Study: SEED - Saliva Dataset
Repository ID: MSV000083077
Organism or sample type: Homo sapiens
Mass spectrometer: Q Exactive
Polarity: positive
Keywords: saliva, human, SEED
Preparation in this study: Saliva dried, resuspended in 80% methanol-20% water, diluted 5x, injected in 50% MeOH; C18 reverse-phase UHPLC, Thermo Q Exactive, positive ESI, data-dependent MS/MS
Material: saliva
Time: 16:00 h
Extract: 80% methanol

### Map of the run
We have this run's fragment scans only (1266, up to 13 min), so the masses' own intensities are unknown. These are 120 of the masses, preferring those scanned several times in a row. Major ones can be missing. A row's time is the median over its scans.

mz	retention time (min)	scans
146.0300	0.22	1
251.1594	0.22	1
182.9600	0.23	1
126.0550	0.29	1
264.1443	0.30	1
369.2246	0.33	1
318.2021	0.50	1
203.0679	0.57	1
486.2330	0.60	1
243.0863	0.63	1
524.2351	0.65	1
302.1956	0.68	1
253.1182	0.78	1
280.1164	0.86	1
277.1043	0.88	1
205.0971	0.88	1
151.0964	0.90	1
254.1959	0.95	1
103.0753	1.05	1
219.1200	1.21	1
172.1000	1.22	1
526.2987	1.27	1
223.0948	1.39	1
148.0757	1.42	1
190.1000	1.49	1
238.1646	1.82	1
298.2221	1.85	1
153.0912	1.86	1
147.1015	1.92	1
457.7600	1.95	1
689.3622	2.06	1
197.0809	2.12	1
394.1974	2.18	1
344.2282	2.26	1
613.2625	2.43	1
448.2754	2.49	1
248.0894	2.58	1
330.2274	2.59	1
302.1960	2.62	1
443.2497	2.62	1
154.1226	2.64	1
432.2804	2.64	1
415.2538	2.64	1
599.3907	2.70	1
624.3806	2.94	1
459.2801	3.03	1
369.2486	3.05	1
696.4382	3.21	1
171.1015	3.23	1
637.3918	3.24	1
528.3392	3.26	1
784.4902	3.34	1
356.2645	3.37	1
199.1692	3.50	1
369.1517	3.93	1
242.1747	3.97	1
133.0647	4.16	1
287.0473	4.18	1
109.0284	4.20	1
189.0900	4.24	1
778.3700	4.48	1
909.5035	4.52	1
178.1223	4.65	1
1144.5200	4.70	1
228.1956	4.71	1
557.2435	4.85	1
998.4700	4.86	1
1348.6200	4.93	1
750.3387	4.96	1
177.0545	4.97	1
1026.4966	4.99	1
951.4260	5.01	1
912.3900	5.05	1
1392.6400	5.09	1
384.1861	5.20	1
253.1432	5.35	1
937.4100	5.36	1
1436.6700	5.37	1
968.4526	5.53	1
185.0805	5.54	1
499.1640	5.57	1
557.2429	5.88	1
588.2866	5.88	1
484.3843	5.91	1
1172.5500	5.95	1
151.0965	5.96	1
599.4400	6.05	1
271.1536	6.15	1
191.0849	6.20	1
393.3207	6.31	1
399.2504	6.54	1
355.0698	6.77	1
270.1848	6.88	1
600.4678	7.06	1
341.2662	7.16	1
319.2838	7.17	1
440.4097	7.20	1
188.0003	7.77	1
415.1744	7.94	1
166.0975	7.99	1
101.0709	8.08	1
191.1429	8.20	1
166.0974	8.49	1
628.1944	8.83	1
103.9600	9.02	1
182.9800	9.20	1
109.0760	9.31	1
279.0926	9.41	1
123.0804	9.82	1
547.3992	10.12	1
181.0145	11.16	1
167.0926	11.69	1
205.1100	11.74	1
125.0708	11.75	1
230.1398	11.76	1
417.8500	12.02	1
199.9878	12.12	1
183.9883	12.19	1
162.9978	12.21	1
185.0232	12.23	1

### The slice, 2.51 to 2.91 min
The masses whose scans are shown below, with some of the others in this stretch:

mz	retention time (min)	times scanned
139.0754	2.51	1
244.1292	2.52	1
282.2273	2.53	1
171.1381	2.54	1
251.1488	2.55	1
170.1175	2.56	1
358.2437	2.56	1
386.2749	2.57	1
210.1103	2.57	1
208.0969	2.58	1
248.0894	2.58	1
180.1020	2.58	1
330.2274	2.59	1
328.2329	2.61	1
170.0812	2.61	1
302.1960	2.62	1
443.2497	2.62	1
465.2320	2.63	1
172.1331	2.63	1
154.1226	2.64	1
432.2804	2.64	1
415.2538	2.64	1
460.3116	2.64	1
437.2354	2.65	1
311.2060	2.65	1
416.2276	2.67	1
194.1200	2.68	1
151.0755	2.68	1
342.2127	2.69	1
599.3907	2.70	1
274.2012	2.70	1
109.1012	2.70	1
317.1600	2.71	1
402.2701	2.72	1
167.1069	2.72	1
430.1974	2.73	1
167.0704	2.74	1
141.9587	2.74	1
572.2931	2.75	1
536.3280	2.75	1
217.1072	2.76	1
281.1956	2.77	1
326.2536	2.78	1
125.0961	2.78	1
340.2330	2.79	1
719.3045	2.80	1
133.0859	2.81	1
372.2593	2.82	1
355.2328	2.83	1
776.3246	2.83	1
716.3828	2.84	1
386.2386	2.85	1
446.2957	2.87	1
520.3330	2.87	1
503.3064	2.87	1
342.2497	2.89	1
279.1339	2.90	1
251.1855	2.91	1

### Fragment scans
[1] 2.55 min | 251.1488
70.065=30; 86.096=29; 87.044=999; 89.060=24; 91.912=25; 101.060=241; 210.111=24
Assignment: Ion C11H23O6+, likely [M+H]+ of C11H22O6; structure open. (p = 0.96).
Peaks:
  87.044 C4H7O2+ (loss of C7H16O4)
  101.060 C5H9O2+ (loss of C6H14O4)

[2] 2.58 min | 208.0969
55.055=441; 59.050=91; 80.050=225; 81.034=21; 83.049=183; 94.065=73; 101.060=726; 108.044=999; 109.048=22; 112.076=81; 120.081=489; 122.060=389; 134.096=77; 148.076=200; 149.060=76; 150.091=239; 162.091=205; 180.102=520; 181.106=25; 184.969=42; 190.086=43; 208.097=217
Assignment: Ion formula C11H14NO3+; adduct and structure open. (p = 0.99).
Peaks:
  55.055 C4H7+ (loss of C7H7NO3)
  59.050 C3H7O+ (loss of C8H7NO2)
  80.050 C5H6N+ (loss of C6H8O3)
  83.049 C5H7O+ (loss of C6H7NO2)
  94.065 C6H8N+ (loss of C5H6O3)
  101.060 C5H9O2+ (loss of C6H5NO)
  108.044 C6H6NO+ (loss of C5H8O2)
  112.076 C6H10NO+ (loss of C5H4O2)
  120.081 C8H10N+ (loss of C3H4O3)
  122.060 C7H8NO+ (loss of C4H6O2)
  134.096 C9H12N+ (loss of C2H2O3)
  148.076 C9H10NO+ (loss of C2H4O2)
  149.060 C9H9O2+ (loss of C2H5NO)
  150.091 C9H12NO+ (loss of C2H2O2)
  162.091 C10H12NO+ (loss of CH2O2)
  180.102 C10H14NO2+ (loss of CO)
  190.086 C11H12NO2+ (loss of H2O)
  208.097 precursor
Candidates, with the chance of each:
  5-[2-formyl-5-(hydroxymethyl)pyrrol-1-yl]pentanoic acid, O=Cc1ccc(CO)n1CCCCC(=O)O as [M+H-H2O]+ (in silico): 0.06
  CC(C)C1C(=O)OCc2ccc(C=O)n21 as [M+H]+: 0.06
  CC(CC(=O)O)Cn1c(C=O)ccc1CO as [M+H-H2O]+ (in silico): 0.03
  other: 0.85

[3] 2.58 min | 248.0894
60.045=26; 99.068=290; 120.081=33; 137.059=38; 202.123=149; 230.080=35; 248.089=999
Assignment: Ion formula C11H15NNaO4+; adduct and structure open. This ion alone may not settle the call. (p = 0.91).
Peaks:
  60.045 C2H6NO+ (loss of C9H9NaO3)
  120.081 C8H10N+ (loss of C3H5NaO4)
  137.059 C8H9O2+ (loss of C3H6NNaO2)
  230.080 C11H13NNaO3+ (loss of H2O)
  248.089 precursor

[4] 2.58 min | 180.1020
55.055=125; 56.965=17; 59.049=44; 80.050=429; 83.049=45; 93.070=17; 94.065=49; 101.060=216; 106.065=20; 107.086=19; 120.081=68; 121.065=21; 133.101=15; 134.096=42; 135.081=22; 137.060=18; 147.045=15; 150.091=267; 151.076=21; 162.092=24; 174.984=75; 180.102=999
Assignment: Ion formula C10H14NO2+; adduct and structure open. (p = 0.99).
Peaks:
  55.055 C4H7+ (loss of C6H7NO2)
  59.049 C3H7O+ (loss of C7H7NO)
  80.050 C5H6N+ (loss of C5H8O2)
  83.049 C5H7O+ (loss of C5H7NO)
  93.070 C7H9+ (loss of C3H5NO2)
  94.065 C6H8N+ (loss of C4H6O2)
  101.060 C5H9O2+ (loss of C5H5N)
  106.065 C7H8N+ (loss of C3H6O2)
  107.086 C8H11+ (loss of C2H3NO2)
  120.081 C8H10N+ (loss of C2H4O2)
  121.065 C8H9O+ (loss of C2H5NO)
  134.096 C9H12N+ (loss of CH2O2)
  135.081 C9H11O+ (loss of CH3NO)
  137.060 C8H9O2+ (loss of C2H5N)
  150.091 C9H12NO+ (loss of CH2O)
  151.076 C9H11O2+ (loss of CH3N)
  162.092 C10H12NO+ (loss of H2O)
  180.102 precursor

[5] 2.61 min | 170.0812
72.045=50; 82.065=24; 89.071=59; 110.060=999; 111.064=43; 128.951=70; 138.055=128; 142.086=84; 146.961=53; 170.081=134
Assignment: Ion formula C8H12NO3+; adduct and structure open. (p = 1.00).
Peaks:
  72.045 C3H6NO+ (loss of C5H6O2)
  110.060 C6H8NO+ (loss of C2H4O2)
  138.055 C7H8NO2+ (loss of CH4O)
  142.086 C7H12NO2+ (loss of CO)
  170.081 precursor

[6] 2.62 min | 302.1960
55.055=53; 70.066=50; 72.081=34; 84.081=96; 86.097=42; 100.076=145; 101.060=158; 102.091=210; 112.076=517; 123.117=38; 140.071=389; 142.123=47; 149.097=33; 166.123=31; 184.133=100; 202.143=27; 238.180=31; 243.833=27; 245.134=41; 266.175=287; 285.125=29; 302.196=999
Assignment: Ion C15H28NO5+, likely [M+H]+ of C15H27NO5; structure open. (p = 0.90).
Peaks:
  55.055 C4H7+
  70.066 C4H8N+
  72.081 C4H10N+
  84.081 C5H10N+
  86.097 C5H12N+
  100.076 C5H10NO+
  101.060 C5H9O2+
  102.091 C5H12NO+
  112.076 C6H10NO+ (loss of C9H18O4)
  123.117 C9H15+ (loss of C6H13NO5)
  140.071 C7H10NO2+ (loss of C8H18O3)
  142.123 C8H16NO+ (loss of C7H12O4)
  149.097 C10H13O+
  166.123 C10H16NO+ (loss of C5H12O4)
  184.133 C10H18NO2+ (loss of C5H10O3)
  202.143 C10H20NO3+ (loss of C5H8O2)
  238.180 C14H24NO2+ (loss of CH2O2 + H2O)
  266.175 C15H24NO3+ (loss of 2 H2O)
  302.196 precursor

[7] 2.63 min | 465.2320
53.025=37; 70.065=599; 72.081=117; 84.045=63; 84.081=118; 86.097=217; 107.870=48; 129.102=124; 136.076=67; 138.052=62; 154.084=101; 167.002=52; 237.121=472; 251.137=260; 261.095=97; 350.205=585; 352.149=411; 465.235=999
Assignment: Ion C20H34N4NaO7+, likely [M+Na]+ of C20H34N4O7; structure open. (p = 0.98).
Peaks:
  70.065 C4H8N+
  72.081 C4H10N+
  84.045 C4H6NO+
  84.081 C5H10N+
  86.097 C5H12N+
  129.102 C6H13N2O+
  136.076 C8H10NO+
  138.052 C5H9NNaO2+
  154.084 C6H13NNaO2+
  237.121 C10H18N2NaO3+
  251.137 C11H20N2NaO3+
  350.205 C16H29N3NaO4+ (loss of C4H5NO3)
  352.149 C14H23N3NaO6+ (loss of C6H11NO)
  465.235 precursor
Candidates for C20H34N4O7 [M+Na]+, with the chance of each:
  CCC(C)C(NC(=O)C1CCCN1C(=O)C(NC(=O)C(N)CC(=O)O)C(C)C)C(=O)O (in silico): 0.07
  CC(C)CC(NC(=O)C1CCCN1C(=O)C(NC(=O)C(N)CC(=O)O)C(C)C)C(=O)O (in silico): 0.05
  other: 0.88

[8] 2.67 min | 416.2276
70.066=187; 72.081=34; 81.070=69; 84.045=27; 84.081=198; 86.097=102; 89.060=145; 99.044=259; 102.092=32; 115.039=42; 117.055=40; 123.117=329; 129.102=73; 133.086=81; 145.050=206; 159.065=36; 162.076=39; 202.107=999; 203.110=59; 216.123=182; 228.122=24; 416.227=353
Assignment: Ion C20H34NO8+, likely [M+H]+ of C20H33NO8; structure open. (p = 0.91).
Peaks:
  70.066 C4H8N+
  81.070 C6H9+
  84.081 C5H10N+
  86.097 C5H12N+
  89.060 C4H9O2+
  99.044 C5H7O2+
  115.039 C5H7O3+
  117.055 C5H9O3+
  123.117 C9H15+
  133.086 C6H13O3+
  145.050 C6H9O4+
  202.107 C9H16NO4+
  216.123 C10H18NO4+
  416.227 precursor
Candidates for C20H33NO8 [M+H]+, with the chance of each:
  COC(=O)CCC(=O)OC1CC(C)(C)N(CCOC(=O)CCC(=O)O)C(C)(C)C1 (in silico): 0.21
  other: 0.79

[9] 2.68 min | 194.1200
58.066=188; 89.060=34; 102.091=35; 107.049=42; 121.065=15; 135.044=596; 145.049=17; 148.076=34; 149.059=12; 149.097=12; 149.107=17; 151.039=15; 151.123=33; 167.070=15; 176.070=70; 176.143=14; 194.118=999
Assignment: Ion C11H16NO2+, likely [M+H]+ of C11H15NO2; structure open. (p = 0.83).
Peaks:
  58.066 C3H8N+ (loss of C8H8O2)
  102.091 C5H12NO+ (loss of C6H4O)
  107.049 C7H7O+ (loss of C4H9NO)
  135.044 C8H7O2+ (loss of C3H9N)
  148.076 C9H10NO+ (loss of C2H6O)
  194.118 precursor
Candidates for C11H15NO2 [M+H]+, with the chance of each:
  Butyl 4-aminobenzoate, CCCCOC(=O)c1ccc(N)cc1: 0.34
  pentyl pyridine-4-carboxylate, CCCCCOC(=O)c1ccncc1: 0.04
  other: 0.62

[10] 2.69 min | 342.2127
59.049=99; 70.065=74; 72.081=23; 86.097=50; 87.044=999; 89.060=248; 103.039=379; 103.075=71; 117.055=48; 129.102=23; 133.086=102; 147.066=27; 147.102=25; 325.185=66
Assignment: Ion C14H32NO8+, likely [M+NH4]+ of C14H28O8; structure open. (p = 0.99).
Peaks:
  59.049 C3H7O+
  87.044 C4H7O2+
  89.060 C4H9O2+
  103.039 C4H7O3+
  103.075 C5H11O2+
  117.055 C5H9O3+
  133.086 C6H13O3+
  325.185 C14H29O8+ (loss of NH3)
Candidates for C14H28O8 [M+NH4]+, with the chance of each:
  COCCOCCOCCOCCOCCOCC(=O)OC: 0.19
  formylmethyl hexaethylene glycol, O=CCOCCOCCOCCOCCOCCOCCO: 0.04
  COC(=O)CCOCCOCCOCCOCCOCCO: 0.04
  other: 0.73

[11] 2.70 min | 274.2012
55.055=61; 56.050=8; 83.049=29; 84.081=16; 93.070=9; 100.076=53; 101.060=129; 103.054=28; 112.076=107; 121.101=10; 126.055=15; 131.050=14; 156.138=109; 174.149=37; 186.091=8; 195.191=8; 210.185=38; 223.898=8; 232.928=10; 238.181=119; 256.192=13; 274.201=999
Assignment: Ion C14H28NO4+, likely [M+H]+ of C14H27NO4; structure open. (p = 0.98). Likely class: Fatty Acyls.
Peaks:
  55.055 C4H7+
  56.050 C3H6N+
  83.049 C5H7O+ (loss of C9H21NO3)
  84.081 C5H10N+ (loss of C9H18O4)
  93.070 C7H9+
  100.076 C5H10NO+ (loss of C9H18O3)
  101.060 C5H9O2+ (loss of C9H19NO2)
  103.054 C8H7+
  112.076 C6H10NO+ (loss of C8H18O3)
  121.101 C9H13+
  126.055 C6H8NO2+
  131.050 C9H7O+
  156.138 C9H18NO+ (loss of C5H10O3)
  174.149 C9H20NO2+ (loss of C5H8O2)
  210.185 C13H24NO+ (loss of CH2O2 + H2O)
  238.181 C14H24NO2+ (loss of 2 H2O)
  256.192 C14H26NO3+ (loss of H2O)
  274.201 precursor
Candidates for C14H27NO4 [M+H]+, with the chance of each:
  O=C(O)CCCCCCCCNCCCCC(=O)O (in silico): 0.16
  other: 0.84

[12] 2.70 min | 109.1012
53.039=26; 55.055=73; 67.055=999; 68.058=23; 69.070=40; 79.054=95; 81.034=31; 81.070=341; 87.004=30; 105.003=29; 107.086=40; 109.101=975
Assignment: Ion formula C8H13+; adduct and structure open. Possibly formed in the source. (p = 1.00).
Peaks:
  55.055 C4H7+ (loss of C4H6)
  67.055 C5H7+ (loss of C3H6)
  79.054 C6H7+ (loss of C2H6)
  81.070 C6H9+ (loss of C2H4)
  109.101 precursor

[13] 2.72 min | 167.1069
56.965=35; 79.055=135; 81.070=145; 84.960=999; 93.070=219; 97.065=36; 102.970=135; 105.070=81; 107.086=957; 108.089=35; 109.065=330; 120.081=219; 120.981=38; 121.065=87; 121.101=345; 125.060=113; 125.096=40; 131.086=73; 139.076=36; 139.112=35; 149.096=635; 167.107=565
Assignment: Precursor loses H2O to 149.096, C3H6 to 125.060, CH2O2 to 121.101, C2H4O2 to 107.086. Low-mass fragments fit 149.096 C10H13O+, 125.060 C7H9O2+, 121.101 C9H13+, 121.065 C8H9O+, 120.081 C8H10N+, 109.065 C7H9O+, 107.086 C8H11+, 105.070 C8H9+, 93.070 C7H9+, 81.070 C6H9+, 79.055 C6H7+. Possible markers: 120.081 (phenylalanine immonium). No confident formula. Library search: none.

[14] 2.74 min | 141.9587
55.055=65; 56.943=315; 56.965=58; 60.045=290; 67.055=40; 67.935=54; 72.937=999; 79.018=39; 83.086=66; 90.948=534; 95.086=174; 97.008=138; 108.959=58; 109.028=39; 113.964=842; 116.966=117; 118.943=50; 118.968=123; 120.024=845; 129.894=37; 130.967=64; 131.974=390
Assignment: Likely inorganic or metal-containing ion. (p = 0.80)

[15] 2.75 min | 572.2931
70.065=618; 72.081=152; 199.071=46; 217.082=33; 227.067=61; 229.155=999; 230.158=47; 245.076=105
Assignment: Ion formula C25H42N5O10+; adduct and structure open. (p = 0.99).
Peaks:
  70.065 C4H8N+
  72.081 C4H10N+
  199.071 C8H11N2O4+
  227.067 C9H11N2O5+
  229.155 C11H21N2O3+
  245.076 C9H13N2O6+

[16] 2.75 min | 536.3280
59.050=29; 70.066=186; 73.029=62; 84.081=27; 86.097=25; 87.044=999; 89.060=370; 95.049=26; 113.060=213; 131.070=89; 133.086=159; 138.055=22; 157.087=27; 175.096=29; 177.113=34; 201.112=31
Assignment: Ion C22H50NO13+, likely [M+NH4]+ of C22H46O13; structure open. (p = 0.83).
Peaks:
  73.029 C3H5O2+
  87.044 C4H7O2+
  89.060 C4H9O2+
  113.060 C6H9O2+
  131.070 C6H11O3+
  133.086 C6H13O3+

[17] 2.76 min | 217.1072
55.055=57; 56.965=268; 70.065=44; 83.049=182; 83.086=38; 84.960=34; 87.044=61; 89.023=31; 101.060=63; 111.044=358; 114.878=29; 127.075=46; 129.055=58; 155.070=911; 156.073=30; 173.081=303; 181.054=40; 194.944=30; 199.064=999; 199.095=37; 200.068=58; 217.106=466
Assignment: Ion formula C10H17O5+; adduct and structure open. This scan alone may not settle the call. (p = 0.97).
Peaks:
  55.055 C4H7+ (loss of C6H10O5)
  83.049 C5H7O+ (loss of C5H10O4)
  87.044 C4H7O2+ (loss of C6H10O3)
  101.060 C5H9O2+ (loss of C5H8O3)
  111.044 C6H7O2+ (loss of C4H10O3)
  127.075 C7H11O2+ (loss of C3H6O3)
  129.055 C6H9O3+ (loss of C4H8O2)
  155.070 C8H11O3+ (loss of C2H6O2)
  173.081 C8H13O4+ (loss of C2H4O)
  217.106 precursor

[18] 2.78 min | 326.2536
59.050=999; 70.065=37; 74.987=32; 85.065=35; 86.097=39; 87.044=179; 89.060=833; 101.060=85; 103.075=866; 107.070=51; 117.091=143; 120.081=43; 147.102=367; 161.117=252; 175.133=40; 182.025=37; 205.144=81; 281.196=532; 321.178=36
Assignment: Best ion formula, uncertain: C15H36NO6+. (p = 0.62).
Peaks:
  59.050 C3H7O+
  87.044 C4H7O2+
  89.060 C4H9O2+
  101.060 C5H9O2+
  103.075 C5H11O2+
  107.070 C4H11O3+
  117.091 C6H13O2+
  147.102 C7H15O3+
  161.117 C8H17O3+
  175.133 C9H19O3+
  281.196 C13H29O6+ (loss of C2H7N)

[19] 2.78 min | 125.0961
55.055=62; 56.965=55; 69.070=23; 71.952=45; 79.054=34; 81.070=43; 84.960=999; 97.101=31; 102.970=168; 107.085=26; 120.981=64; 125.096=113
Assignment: Ion C8H13O+, likely [M+H]+ of C8H12O; structure open. Much of the strong signal is not assigned to this ion.

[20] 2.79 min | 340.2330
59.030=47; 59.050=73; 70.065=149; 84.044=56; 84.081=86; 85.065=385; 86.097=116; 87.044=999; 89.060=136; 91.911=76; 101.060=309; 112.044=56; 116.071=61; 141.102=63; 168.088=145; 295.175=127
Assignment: Best ion formula, uncertain: C15H34NO7+. (p = 0.66).
Peaks:
  59.050 C3H7O+
  85.065 C5H9O+
  87.044 C4H7O2+
  89.060 C4H9O2+
  101.060 C5H9O2+
  295.175 C13H27O7+ (loss of C2H7N)
Candidates for C15H30O7 [M+NH4]+, with the chance of each:
  C=C(C)OCCOCCOCCOCCOCCOCCO: 0.17
  CC(=O)OCCOCCOCCOCCOCCOC(C)C: 0.12
  other: 0.71

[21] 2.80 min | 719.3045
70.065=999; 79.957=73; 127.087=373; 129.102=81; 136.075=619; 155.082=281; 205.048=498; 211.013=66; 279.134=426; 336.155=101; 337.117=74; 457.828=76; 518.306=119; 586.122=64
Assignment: Ion C36H43N6O10+, likely [M+H]+ of C36H42N6O10; structure open. (p = 0.95). Likely class: Polypeptides.
Peaks:
  70.065 C4H8N+
  127.087 C6H11N2O+
  129.102 C6H13N2O+
  136.075 C8H10NO+
  155.082 C7H11N2O2+
  205.048 C7H5N6O2+
  336.155 C16H22N3O5+
  518.306 C34H38N4O+•
Candidates for C36H42N6O10 [M+H]+, with the chance of each:
  NC(Cc1ccc(O)cc1)C(=O)NCC(=O)NC(Cc1ccc(O)cc1)C(=O)NCC(=O)N1CCCC1C(=O)NC(Cc1ccc(O)cc1)C(=O)O (in silico): 0.21
  other: 0.79

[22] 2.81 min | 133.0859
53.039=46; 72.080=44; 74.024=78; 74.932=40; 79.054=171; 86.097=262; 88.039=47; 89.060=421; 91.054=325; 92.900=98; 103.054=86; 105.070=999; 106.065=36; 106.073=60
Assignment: Precursor loses 3 H2O to 79.054. Low-mass fragments fit 89.060 C4H9O2+, 74.024 C2H4NO2+. Possible markers: 89.060 (polyethylene glycol unit). No confident formula. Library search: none.

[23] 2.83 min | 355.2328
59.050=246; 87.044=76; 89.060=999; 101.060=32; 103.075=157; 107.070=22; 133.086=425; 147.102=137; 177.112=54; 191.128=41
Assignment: Ion C16H35O8+, likely [M+H]+ of C16H34O8; structure open. (p = 0.99).
Peaks:
  59.050 C3H7O+
  87.044 C4H7O2+
  89.060 C4H9O2+
  103.075 C5H11O2+
  133.086 C6H13O3+
  147.102 C7H15O3+
  177.112 C8H17O4+ (loss of C8H18O4)
  191.128 C9H19O4+ (loss of C7H16O4)
Candidates for C16H34O8 [M+H]+, with the chance of each:
  COCCOCCOCCOCCOCCOCCOCCOC: 0.23
  COCCOCCOCCOCCOCCOCCOCCCO: 0.05
  other: 0.72

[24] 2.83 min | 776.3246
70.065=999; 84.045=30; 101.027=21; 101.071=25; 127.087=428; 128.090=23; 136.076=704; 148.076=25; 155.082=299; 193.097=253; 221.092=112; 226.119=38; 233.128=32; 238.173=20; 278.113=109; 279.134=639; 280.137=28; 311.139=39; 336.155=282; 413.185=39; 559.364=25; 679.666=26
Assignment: Ion C38H46N7O11+, likely [M+H]+ of C38H45N7O11; structure open. (p = 0.97). Likely class: Polypeptides.
Peaks:
  70.065 C4H8N+
  127.087 C6H11N2O+
  136.076 C8H10NO+
  155.082 C7H11N2O2+
  193.097 C10H13N2O2+
  221.092 C11H13N2O3+
  278.113 C13H16N3O4+
  279.134 C14H19N2O4+
Candidates for C38H45N7O11 [M+H]+, with the chance of each:
  NCC(=O)NC(Cc1ccc(O)cc1)C(=O)NCC(=O)NC(Cc1ccc(O)cc1)C(=O)NCC(=O)N1CCCC1C(=O)NC(Cc1ccc(O)cc1)C(=O)O (in silico): 0.18
  other: 0.82

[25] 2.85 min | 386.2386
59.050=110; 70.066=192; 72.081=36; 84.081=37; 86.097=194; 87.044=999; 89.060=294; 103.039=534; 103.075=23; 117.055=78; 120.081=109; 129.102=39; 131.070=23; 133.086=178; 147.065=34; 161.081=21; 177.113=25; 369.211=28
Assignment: Ion C16H36NO9+, likely [M+NH4]+ of C16H32O9; structure open. (p = 0.93). Likely class: Carboxylic acids and derivatives.
Peaks:
  59.050 C3H7O+
  87.044 C4H7O2+
  89.060 C4H9O2+
  103.039 C4H7O3+
  117.055 C5H9O3+
  133.086 C6H13O3+
Candidates for C16H32O9 [M+NH4]+, with the chance of each:
  COCCOCCOCCOCCOCCOCCOCC(=O)OC: 0.50
  COCCOCCOCCOCCOCCOCCOCCC(=O)O: 0.08
  other: 0.42

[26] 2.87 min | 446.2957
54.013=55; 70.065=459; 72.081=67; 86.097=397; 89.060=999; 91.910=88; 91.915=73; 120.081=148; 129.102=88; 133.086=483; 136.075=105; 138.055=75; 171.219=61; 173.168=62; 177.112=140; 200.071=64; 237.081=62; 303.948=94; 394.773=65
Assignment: Ion formula C19H44NO10+; adduct and structure open. (p = 0.99). Likely class: Organooxygen compounds.
Peaks:
  89.060 C4H9O2+
  133.086 C6H13O3+
  177.112 C8H17O4+

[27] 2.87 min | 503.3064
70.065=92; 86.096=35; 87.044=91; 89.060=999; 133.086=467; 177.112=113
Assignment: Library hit: undecaethylene glycol; C22H46O12; [M+H]+; C(COCCOCCOCCOCCOCCOCCOCCOCCO)OCCOCCO. No standard was run, so an isomer is possible. Class: Organic oxygen compounds > Organooxygen compounds.
Peaks:
  87.044 C4H7O2+
  89.060 C4H9O2+ (*CCOCCO)
  133.086 C6H13O3+ (*CCOCCOCCO)
  177.112 C8H17O4+ (*CCOCCOCCOCCO)

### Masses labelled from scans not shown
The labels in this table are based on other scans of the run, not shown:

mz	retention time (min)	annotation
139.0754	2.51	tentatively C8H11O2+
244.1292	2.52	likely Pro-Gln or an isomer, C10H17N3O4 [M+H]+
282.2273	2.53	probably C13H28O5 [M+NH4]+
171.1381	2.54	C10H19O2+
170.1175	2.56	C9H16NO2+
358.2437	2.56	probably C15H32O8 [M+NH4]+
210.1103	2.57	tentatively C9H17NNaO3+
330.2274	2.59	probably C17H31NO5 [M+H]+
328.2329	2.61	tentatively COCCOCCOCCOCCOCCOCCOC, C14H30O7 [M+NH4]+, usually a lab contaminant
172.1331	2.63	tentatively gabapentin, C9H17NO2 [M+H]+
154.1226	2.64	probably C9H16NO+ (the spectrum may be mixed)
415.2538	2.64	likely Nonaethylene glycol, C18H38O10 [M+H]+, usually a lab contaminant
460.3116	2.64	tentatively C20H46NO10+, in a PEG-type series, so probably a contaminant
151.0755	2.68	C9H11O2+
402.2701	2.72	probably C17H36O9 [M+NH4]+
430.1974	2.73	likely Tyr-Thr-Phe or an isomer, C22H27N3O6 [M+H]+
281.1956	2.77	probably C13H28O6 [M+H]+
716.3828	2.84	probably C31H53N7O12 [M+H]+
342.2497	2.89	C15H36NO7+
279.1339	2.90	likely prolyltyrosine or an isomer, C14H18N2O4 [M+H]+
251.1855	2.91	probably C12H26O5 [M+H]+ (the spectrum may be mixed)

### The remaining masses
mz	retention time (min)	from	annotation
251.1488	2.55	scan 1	probably C11H22O6 [M+H]+
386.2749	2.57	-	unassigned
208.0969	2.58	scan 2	C11H14NO3+
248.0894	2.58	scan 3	probably C11H15NNaO4+
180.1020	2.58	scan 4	C10H14NO2+
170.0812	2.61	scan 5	C8H12NO3+
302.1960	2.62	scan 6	probably C15H27NO5 [M+H]+
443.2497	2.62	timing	probably [M+H]+ of the molecule that gives 465.2320 (C20H34N4O7)
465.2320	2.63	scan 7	probably C20H34N4O7 [M+Na]+
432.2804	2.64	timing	probably [M+NH4]+ of the molecule that gives 415.2538 (likely Nonaethylene glycol), usually a lab contaminant
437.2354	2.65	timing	probably [M+Na]+ of the molecule that gives 415.2538 (likely Nonaethylene glycol), usually a lab contaminant
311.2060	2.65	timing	probably [M+H]+ of the molecule that gives 328.2329 (tentatively COCCOCCOCCOCCOCCOCCOC), usually a lab contaminant
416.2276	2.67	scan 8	probably C20H33NO8 [M+H]+
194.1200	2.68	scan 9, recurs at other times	probably C11H15NO2 [M+H]+ (perhaps background, or a peak's tail)
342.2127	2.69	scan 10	probably C14H28O8 [M+NH4]+
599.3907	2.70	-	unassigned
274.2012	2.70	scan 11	probably C14H27NO4 [M+H]+
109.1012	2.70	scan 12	C8H13+
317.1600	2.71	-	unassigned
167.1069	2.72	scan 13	unassigned
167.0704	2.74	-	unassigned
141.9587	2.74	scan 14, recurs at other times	probably an inorganic or metal-containing ion (perhaps background, or a peak's tail)
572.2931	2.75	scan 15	C25H42N5O10+
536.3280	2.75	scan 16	probably C22H46O13 [M+NH4]+
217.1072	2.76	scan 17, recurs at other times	probably C10H17O5+ (perhaps background, or a peak's tail)
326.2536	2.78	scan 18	tentatively C15H36NO6+
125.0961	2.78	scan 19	probably C8H12O [M+H]+ (the spectrum may be mixed)
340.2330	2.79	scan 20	tentatively C15H34NO7+
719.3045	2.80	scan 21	probably C36H42N6O10 [M+H]+
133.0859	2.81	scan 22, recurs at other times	unassigned (perhaps background, or a peak's tail)
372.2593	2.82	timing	probably [M+NH4]+ of the molecule that gives 355.2328 (C16H34O8)
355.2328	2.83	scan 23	probably C16H34O8 [M+H]+
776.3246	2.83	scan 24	probably C38H45N7O11 [M+H]+
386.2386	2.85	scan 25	probably C16H32O9 [M+NH4]+
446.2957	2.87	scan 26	C19H44NO10+
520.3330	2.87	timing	probably [M+NH4]+ of the molecule that gives 503.3064 (putatively undecaethylene glycol), usually a lab contaminant
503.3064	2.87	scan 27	putatively undecaethylene glycol, C22H46O12 [M+H]+, usually a lab contaminant

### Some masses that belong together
- At 2.61 min, 2 masses probably come from one molecule, tentatively COCCOCCOCCOCCOCCOCCOC (C14H30O7), usually a lab contaminant: 328.2329 [M+NH4]+ and 311.2060 [M+H]+.
- At 2.63 min, 2 masses probably come from one molecule, C20H34N4O7: 465.2320 [M+Na]+ and 443.2497 [M+H]+.
- At 2.64 min, 3 masses probably come from one molecule, likely Nonaethylene glycol (C18H38O10), usually a lab contaminant: 415.2538 [M+H]+, 437.2354 [M+Na]+ and 432.2804 [M+NH4]+.
- At 2.83 min, 2 masses probably come from one molecule, C16H34O8: 355.2328 [M+H]+ and 372.2593 [M+NH4]+.
- At 2.87 min, 2 masses probably come from one molecule, putatively undecaethylene glycol (C22H46O12), usually a lab contaminant: 503.3064 [M+H]+ and 520.3330 [M+NH4]+.